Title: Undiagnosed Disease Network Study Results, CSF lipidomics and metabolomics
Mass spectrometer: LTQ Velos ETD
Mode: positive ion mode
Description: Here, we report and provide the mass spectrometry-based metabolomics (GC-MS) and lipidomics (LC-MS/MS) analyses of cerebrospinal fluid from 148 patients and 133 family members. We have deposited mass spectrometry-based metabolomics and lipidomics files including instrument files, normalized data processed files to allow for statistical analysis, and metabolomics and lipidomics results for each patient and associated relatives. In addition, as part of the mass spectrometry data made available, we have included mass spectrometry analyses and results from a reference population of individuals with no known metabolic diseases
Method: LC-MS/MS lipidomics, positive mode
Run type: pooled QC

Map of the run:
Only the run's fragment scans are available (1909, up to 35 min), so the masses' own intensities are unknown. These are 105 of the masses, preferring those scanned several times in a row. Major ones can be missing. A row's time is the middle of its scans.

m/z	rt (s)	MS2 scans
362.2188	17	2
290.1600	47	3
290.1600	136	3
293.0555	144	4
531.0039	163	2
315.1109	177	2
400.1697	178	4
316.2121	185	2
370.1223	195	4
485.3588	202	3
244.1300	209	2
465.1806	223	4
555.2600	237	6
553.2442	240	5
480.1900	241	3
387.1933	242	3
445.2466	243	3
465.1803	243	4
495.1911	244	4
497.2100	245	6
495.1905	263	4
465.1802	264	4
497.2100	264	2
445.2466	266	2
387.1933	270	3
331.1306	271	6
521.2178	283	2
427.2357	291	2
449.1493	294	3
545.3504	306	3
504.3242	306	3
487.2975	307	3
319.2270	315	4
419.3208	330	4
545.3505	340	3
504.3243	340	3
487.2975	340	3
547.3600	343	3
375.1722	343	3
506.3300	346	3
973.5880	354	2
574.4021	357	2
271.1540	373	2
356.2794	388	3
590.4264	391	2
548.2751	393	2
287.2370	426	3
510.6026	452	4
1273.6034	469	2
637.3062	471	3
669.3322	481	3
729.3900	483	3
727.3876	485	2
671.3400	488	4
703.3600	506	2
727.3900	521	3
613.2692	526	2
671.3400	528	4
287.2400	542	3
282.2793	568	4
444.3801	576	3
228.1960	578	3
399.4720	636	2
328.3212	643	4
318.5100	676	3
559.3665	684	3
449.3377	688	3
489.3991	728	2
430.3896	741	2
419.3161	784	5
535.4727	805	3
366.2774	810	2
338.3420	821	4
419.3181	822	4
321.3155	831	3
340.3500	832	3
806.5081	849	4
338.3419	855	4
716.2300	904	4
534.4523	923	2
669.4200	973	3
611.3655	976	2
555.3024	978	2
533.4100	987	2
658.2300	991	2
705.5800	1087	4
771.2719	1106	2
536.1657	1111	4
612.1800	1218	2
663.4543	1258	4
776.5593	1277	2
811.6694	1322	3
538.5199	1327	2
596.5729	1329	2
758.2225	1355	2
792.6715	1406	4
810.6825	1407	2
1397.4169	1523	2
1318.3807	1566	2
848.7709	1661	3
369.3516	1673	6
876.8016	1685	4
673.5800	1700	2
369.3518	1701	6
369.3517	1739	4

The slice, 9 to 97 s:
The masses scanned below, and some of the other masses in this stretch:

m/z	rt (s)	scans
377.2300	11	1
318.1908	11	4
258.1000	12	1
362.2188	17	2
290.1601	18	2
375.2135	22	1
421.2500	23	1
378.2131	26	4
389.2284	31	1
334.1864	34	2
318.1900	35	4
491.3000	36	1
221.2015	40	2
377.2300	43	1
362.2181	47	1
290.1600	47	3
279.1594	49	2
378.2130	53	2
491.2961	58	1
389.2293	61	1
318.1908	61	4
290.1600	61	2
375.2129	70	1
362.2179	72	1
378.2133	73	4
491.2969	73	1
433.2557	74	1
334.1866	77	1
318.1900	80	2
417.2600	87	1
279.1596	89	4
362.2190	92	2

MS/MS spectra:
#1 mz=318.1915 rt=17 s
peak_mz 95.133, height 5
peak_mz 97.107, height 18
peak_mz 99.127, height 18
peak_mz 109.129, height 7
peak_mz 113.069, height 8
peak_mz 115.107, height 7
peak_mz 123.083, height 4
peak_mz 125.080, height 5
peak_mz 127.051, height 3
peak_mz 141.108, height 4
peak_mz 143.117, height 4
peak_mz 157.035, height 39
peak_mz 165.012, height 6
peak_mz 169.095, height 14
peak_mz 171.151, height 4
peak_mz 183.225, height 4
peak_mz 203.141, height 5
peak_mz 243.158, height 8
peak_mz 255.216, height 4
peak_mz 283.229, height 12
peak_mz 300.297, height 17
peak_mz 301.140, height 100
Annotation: Ion formula C15H28NO6+; adduct and structure open. A better scan would help confirm this. Some main peaks are unassigned, so the spectrum may be mixed.

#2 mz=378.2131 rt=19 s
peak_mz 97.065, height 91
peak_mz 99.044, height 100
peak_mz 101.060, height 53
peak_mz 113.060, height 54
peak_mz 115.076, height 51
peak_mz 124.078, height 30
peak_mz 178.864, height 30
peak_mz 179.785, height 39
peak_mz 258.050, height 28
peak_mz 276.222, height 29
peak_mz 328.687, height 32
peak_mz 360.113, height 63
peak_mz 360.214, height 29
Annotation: Ion formula probably C17H32NO8+. The call may need more than this one scan.
Peak formulas, by exact mass:
97.065 = C6H9O+
99.044 = C5H7O2+
101.060 = C5H9O2+
113.060 = C6H9O2+
115.076 = C6H11O2+

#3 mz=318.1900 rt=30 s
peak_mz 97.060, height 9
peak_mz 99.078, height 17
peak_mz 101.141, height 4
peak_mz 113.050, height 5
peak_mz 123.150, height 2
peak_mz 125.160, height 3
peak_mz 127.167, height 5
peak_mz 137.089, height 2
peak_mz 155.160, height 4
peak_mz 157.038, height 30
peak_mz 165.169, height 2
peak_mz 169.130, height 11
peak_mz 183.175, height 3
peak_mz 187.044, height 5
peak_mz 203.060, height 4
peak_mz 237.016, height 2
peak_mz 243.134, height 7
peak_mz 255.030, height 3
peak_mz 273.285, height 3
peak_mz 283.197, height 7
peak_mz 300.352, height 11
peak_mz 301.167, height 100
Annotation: Ion formula C15H28NO6+; adduct and structure open. A better scan would help confirm this.

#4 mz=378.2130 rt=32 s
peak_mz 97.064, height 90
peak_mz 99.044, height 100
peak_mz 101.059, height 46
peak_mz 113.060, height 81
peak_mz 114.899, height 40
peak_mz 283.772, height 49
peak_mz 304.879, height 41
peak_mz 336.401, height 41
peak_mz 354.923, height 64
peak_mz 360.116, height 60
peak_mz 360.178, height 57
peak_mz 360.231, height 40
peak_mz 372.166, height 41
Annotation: Ion formula probably C17H32NO8+. A better scan would help confirm this.

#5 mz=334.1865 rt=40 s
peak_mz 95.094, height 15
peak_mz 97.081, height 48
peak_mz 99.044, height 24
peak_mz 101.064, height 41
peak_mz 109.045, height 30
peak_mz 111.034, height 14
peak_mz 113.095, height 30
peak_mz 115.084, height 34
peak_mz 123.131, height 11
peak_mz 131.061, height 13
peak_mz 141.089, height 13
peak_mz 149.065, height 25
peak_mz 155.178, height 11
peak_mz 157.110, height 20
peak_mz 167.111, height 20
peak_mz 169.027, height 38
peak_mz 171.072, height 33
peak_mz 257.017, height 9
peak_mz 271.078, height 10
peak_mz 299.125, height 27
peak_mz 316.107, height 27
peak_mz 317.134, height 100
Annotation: Low-mass fragments fit 131.061 C8H7N2+, 99.044 C5H7O2+.

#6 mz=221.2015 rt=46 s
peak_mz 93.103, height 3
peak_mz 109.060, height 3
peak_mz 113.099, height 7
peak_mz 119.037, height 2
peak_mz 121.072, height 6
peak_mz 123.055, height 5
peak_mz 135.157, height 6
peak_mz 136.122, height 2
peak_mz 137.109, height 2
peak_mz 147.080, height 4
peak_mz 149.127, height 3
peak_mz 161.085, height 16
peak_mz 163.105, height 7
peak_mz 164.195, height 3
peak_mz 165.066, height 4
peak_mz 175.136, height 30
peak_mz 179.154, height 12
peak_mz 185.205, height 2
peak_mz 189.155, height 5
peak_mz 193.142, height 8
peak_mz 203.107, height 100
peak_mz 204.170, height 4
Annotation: Mass differences fit C3H6 to 179.154.

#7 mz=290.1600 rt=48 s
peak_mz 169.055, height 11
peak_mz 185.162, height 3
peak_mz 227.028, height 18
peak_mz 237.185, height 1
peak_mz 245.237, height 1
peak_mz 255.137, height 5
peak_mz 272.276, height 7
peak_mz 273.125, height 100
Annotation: Ion formula C13H24NO6+; adduct and structure open. A better scan would help confirm this. Some main peaks are unassigned, so the spectrum may be mixed.

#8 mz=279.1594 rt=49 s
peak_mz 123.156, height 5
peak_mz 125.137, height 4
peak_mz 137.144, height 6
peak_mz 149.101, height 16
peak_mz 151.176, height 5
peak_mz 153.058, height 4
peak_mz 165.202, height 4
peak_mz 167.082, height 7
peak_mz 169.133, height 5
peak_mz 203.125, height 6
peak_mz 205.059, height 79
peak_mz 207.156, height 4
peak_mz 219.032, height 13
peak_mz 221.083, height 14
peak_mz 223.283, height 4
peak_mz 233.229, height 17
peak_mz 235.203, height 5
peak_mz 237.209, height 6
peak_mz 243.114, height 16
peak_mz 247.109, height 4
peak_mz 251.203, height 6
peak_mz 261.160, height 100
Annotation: Ion formula C16H23O4+; adduct and structure open. A better scan would help confirm this. Some main peaks are unassigned, so the spectrum may be mixed.

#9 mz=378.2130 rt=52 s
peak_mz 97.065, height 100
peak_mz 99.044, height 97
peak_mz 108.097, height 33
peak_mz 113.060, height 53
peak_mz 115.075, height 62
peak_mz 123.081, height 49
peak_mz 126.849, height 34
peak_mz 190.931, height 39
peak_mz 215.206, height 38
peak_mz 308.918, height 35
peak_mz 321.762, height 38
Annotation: Ion formula probably C17H32NO8+. A better scan would help confirm this.
Peak formulas, by exact mass:
97.065 = C6H9O+
99.044 = C5H7O2+
113.060 = C6H9O2+
115.075 = C6H11O2+
123.081 = C8H11O+

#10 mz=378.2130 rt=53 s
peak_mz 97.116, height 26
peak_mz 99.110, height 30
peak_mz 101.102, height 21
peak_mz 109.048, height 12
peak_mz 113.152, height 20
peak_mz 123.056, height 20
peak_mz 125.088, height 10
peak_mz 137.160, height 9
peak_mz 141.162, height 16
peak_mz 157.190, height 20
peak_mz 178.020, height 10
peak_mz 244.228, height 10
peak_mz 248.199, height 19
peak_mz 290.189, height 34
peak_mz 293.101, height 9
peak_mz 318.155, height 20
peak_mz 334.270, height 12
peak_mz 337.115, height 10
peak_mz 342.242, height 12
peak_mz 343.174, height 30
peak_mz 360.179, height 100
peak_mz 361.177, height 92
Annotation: Ion formula probably C17H32NO8+. A better scan would help confirm this.

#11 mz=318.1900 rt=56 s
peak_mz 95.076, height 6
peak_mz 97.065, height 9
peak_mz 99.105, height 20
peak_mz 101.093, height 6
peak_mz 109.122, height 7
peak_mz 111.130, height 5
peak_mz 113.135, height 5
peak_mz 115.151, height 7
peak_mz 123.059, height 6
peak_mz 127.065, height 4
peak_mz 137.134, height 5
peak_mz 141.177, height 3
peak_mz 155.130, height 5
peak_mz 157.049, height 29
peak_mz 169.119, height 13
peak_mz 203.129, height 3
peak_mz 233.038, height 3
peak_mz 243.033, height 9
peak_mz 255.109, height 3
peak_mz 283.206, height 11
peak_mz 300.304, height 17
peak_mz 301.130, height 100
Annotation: Ion formula C15H28NO6+; adduct and structure open. A better scan would help confirm this. Some main peaks are unassigned, so the spectrum may be mixed.

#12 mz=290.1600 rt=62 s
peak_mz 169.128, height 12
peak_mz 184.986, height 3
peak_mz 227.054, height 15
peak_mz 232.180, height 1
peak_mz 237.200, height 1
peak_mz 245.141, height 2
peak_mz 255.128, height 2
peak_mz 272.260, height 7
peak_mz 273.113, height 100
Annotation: Ion formula C13H24NO6+; adduct and structure open. A better scan would help confirm this. Some main peaks are unassigned, so the spectrum may be mixed.

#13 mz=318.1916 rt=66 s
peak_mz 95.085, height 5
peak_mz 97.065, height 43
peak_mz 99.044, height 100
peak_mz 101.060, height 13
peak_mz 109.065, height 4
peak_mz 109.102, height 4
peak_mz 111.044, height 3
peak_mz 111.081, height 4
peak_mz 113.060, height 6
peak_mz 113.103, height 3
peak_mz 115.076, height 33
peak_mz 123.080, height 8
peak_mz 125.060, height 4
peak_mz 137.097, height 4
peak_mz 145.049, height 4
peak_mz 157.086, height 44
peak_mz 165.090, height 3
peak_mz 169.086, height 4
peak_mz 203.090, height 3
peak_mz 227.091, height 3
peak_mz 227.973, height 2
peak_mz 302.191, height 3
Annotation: C15H28NO6+; most likely C15H24O6 as [M+NH4]+. No structure assigned.
Ranked candidates for C15H24O6 [M+NH4]+:
CC=COC1C(C2COC(C)(C)O2)OC2OC(C)(C)OC21 0.11
not listed 0.89
Peak formulas, by exact mass:
95.085 = C7H11+
97.065 = C6H9O+
99.044 = C5H7O2+
101.060 = C5H9O2+
113.060 = C6H9O2+
115.076 = C6H11O2+
123.080 = C8H11O+
125.060 = C7H9O2+
137.097 = C9H13O+
145.049 = C6H9O4+
157.086 = C8H13O3+
169.086 = C9H13O3+

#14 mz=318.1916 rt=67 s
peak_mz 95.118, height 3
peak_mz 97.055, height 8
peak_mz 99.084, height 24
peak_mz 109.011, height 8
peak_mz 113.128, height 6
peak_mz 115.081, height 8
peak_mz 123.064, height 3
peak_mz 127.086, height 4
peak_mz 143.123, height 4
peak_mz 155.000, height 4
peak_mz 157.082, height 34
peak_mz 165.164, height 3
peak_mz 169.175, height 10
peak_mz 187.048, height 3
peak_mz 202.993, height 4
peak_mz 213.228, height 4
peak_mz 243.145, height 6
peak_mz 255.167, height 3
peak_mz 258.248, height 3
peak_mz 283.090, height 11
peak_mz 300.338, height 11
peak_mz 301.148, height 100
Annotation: Ion formula C15H28NO6+; adduct and structure open. A better scan would help confirm this. Some main peaks are unassigned, so the spectrum may be mixed.

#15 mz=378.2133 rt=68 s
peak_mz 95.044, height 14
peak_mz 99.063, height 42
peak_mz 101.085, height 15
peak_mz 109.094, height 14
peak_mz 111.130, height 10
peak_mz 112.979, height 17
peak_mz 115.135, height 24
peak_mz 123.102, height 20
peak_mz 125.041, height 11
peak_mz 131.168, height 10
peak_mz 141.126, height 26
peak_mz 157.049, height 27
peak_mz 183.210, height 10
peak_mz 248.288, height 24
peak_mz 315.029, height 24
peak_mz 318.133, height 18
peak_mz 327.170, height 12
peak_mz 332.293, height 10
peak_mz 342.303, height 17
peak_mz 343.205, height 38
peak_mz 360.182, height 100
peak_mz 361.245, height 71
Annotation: Ion formula probably C17H32NO8+. A better scan would help confirm this. Some main peaks are unassigned, so the spectrum may be mixed.

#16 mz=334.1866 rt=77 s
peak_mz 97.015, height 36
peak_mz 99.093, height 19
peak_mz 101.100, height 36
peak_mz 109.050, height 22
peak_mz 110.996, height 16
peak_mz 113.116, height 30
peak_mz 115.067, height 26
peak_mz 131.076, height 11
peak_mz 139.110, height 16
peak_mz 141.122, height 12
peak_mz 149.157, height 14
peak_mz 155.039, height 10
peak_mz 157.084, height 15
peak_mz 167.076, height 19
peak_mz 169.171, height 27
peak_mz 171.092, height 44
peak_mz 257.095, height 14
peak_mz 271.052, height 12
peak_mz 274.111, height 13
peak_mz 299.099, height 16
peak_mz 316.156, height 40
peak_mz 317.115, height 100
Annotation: Low-mass fragments fit 171.092 C11H11N2+, 109.050 C3H9O4+.

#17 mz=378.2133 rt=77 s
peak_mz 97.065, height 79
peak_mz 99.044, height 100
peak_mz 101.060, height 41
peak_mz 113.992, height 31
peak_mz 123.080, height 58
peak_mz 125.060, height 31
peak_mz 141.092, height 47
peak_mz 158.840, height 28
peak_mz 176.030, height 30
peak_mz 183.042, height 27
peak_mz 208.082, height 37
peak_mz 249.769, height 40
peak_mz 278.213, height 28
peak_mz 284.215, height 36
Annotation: Ion formula probably C17H32NO8+. A better scan would help confirm this.
Peak formulas, by exact mass:
97.065 = C6H9O+
99.044 = C5H7O2+
101.060 = C5H9O2+
123.080 = C8H11O+
125.060 = C7H9O2+
141.092 = C8H13O2+
208.082 = C7H14NO6+

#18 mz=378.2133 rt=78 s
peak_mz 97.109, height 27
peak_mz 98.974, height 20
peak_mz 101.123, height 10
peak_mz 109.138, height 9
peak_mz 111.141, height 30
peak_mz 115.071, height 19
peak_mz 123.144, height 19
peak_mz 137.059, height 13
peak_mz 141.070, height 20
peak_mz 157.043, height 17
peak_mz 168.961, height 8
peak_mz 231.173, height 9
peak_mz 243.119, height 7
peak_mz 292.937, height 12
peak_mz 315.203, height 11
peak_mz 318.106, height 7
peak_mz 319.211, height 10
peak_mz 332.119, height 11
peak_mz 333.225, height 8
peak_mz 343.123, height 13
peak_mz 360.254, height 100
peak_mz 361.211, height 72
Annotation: Ion formula probably C17H32NO8+. A better scan would help confirm this.

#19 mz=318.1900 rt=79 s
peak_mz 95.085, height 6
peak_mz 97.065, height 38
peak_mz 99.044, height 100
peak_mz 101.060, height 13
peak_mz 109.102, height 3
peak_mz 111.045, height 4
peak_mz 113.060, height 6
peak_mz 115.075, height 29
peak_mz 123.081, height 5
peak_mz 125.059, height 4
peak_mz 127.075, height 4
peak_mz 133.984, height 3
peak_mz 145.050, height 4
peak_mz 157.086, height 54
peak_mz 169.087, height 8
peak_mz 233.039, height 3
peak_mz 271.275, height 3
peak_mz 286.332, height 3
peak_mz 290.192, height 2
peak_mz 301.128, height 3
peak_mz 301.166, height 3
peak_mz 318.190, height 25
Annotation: C15H28NO6+; most likely C15H24O6 as [M+NH4]+. No structure assigned.
Ranked candidates for C15H24O6 [M+NH4]+:
CC=COC1C(C2COC(C)(C)O2)OC2OC(C)(C)OC21 0.11
not listed 0.89
Peak formulas, by exact mass:
95.085 = C7H11+
97.065 = C6H9O+
99.044 = C5H7O2+
101.060 = C5H9O2+
111.045 = C6H7O2+
113.060 = C6H9O2+
115.075 = C6H11O2+
123.081 = C8H11O+
145.050 = C6H9O4+
157.086 = C8H13O3+
169.087 = C9H13O3+
318.190 = C15H28NO6+ precursor

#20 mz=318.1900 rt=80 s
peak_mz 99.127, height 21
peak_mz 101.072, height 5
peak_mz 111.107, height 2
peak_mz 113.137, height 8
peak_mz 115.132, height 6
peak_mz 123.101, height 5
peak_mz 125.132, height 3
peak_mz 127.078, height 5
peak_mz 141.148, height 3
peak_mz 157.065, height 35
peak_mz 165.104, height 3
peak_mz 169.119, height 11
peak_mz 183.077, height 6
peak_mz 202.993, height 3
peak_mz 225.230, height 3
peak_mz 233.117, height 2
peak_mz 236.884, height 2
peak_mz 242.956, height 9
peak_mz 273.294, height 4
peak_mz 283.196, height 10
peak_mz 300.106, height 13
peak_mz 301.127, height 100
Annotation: Ion formula C15H28NO6+; adduct and structure open. A better scan would help confirm this. Some main peaks are unassigned, so the spectrum may be mixed.

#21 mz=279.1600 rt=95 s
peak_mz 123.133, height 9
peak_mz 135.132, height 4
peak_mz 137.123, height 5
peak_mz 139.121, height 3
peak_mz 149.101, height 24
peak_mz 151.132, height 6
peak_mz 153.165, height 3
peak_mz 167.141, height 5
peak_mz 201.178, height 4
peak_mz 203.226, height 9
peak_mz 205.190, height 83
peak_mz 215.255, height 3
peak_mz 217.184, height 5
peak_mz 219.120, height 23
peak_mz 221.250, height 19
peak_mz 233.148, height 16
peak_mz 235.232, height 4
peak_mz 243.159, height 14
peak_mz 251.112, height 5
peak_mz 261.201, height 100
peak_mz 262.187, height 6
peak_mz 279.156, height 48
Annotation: Ion formula probably C16H23O4+. A better scan would help confirm this. Some main peaks are unassigned, so the spectrum may be mixed.

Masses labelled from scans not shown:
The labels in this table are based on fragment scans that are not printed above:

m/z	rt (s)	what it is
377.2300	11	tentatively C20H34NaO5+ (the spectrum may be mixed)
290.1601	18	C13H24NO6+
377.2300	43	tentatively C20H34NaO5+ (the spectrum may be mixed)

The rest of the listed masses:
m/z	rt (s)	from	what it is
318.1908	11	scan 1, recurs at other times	probably C15H28NO6+ (the spectrum may be mixed) (perhaps background, or a peak's tail)
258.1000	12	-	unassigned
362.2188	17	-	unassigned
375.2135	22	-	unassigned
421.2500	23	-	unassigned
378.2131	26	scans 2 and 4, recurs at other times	tentatively C17H32NO8+ (perhaps background, or a peak's tail)
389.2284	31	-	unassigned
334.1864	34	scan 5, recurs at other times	unassigned (perhaps background, or a peak's tail)
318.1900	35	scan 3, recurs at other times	probably C15H28NO6+ (perhaps background, or a peak's tail)
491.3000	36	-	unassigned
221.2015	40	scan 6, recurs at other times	unassigned (perhaps background, or a peak's tail)
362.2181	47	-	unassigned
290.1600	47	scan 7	probably C13H24NO6+ (the spectrum may be mixed)
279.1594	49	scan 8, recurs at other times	probably C16H23O4+ (the spectrum may be mixed) (perhaps background, or a peak's tail)
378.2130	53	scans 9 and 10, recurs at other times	tentatively C17H32NO8+ (perhaps background, or a peak's tail)
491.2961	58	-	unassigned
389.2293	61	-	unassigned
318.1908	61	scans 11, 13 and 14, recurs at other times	probably C15H24O6 [M+NH4]+ (perhaps background, or a peak's tail)
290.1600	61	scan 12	probably C13H24NO6+ (the spectrum may be mixed)
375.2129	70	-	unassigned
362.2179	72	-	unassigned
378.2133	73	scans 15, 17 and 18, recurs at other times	tentatively C17H32NO8+ (the spectrum may be mixed) (perhaps background, or a peak's tail)
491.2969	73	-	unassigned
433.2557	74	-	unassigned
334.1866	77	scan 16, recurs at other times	unassigned (perhaps background, or a peak's tail)
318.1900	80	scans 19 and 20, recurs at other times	probably C15H24O6 [M+NH4]+ (perhaps background, or a peak's tail)
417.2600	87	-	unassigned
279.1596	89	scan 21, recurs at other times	tentatively C16H23O4+ (the spectrum may be mixed) (perhaps background, or a peak's tail)
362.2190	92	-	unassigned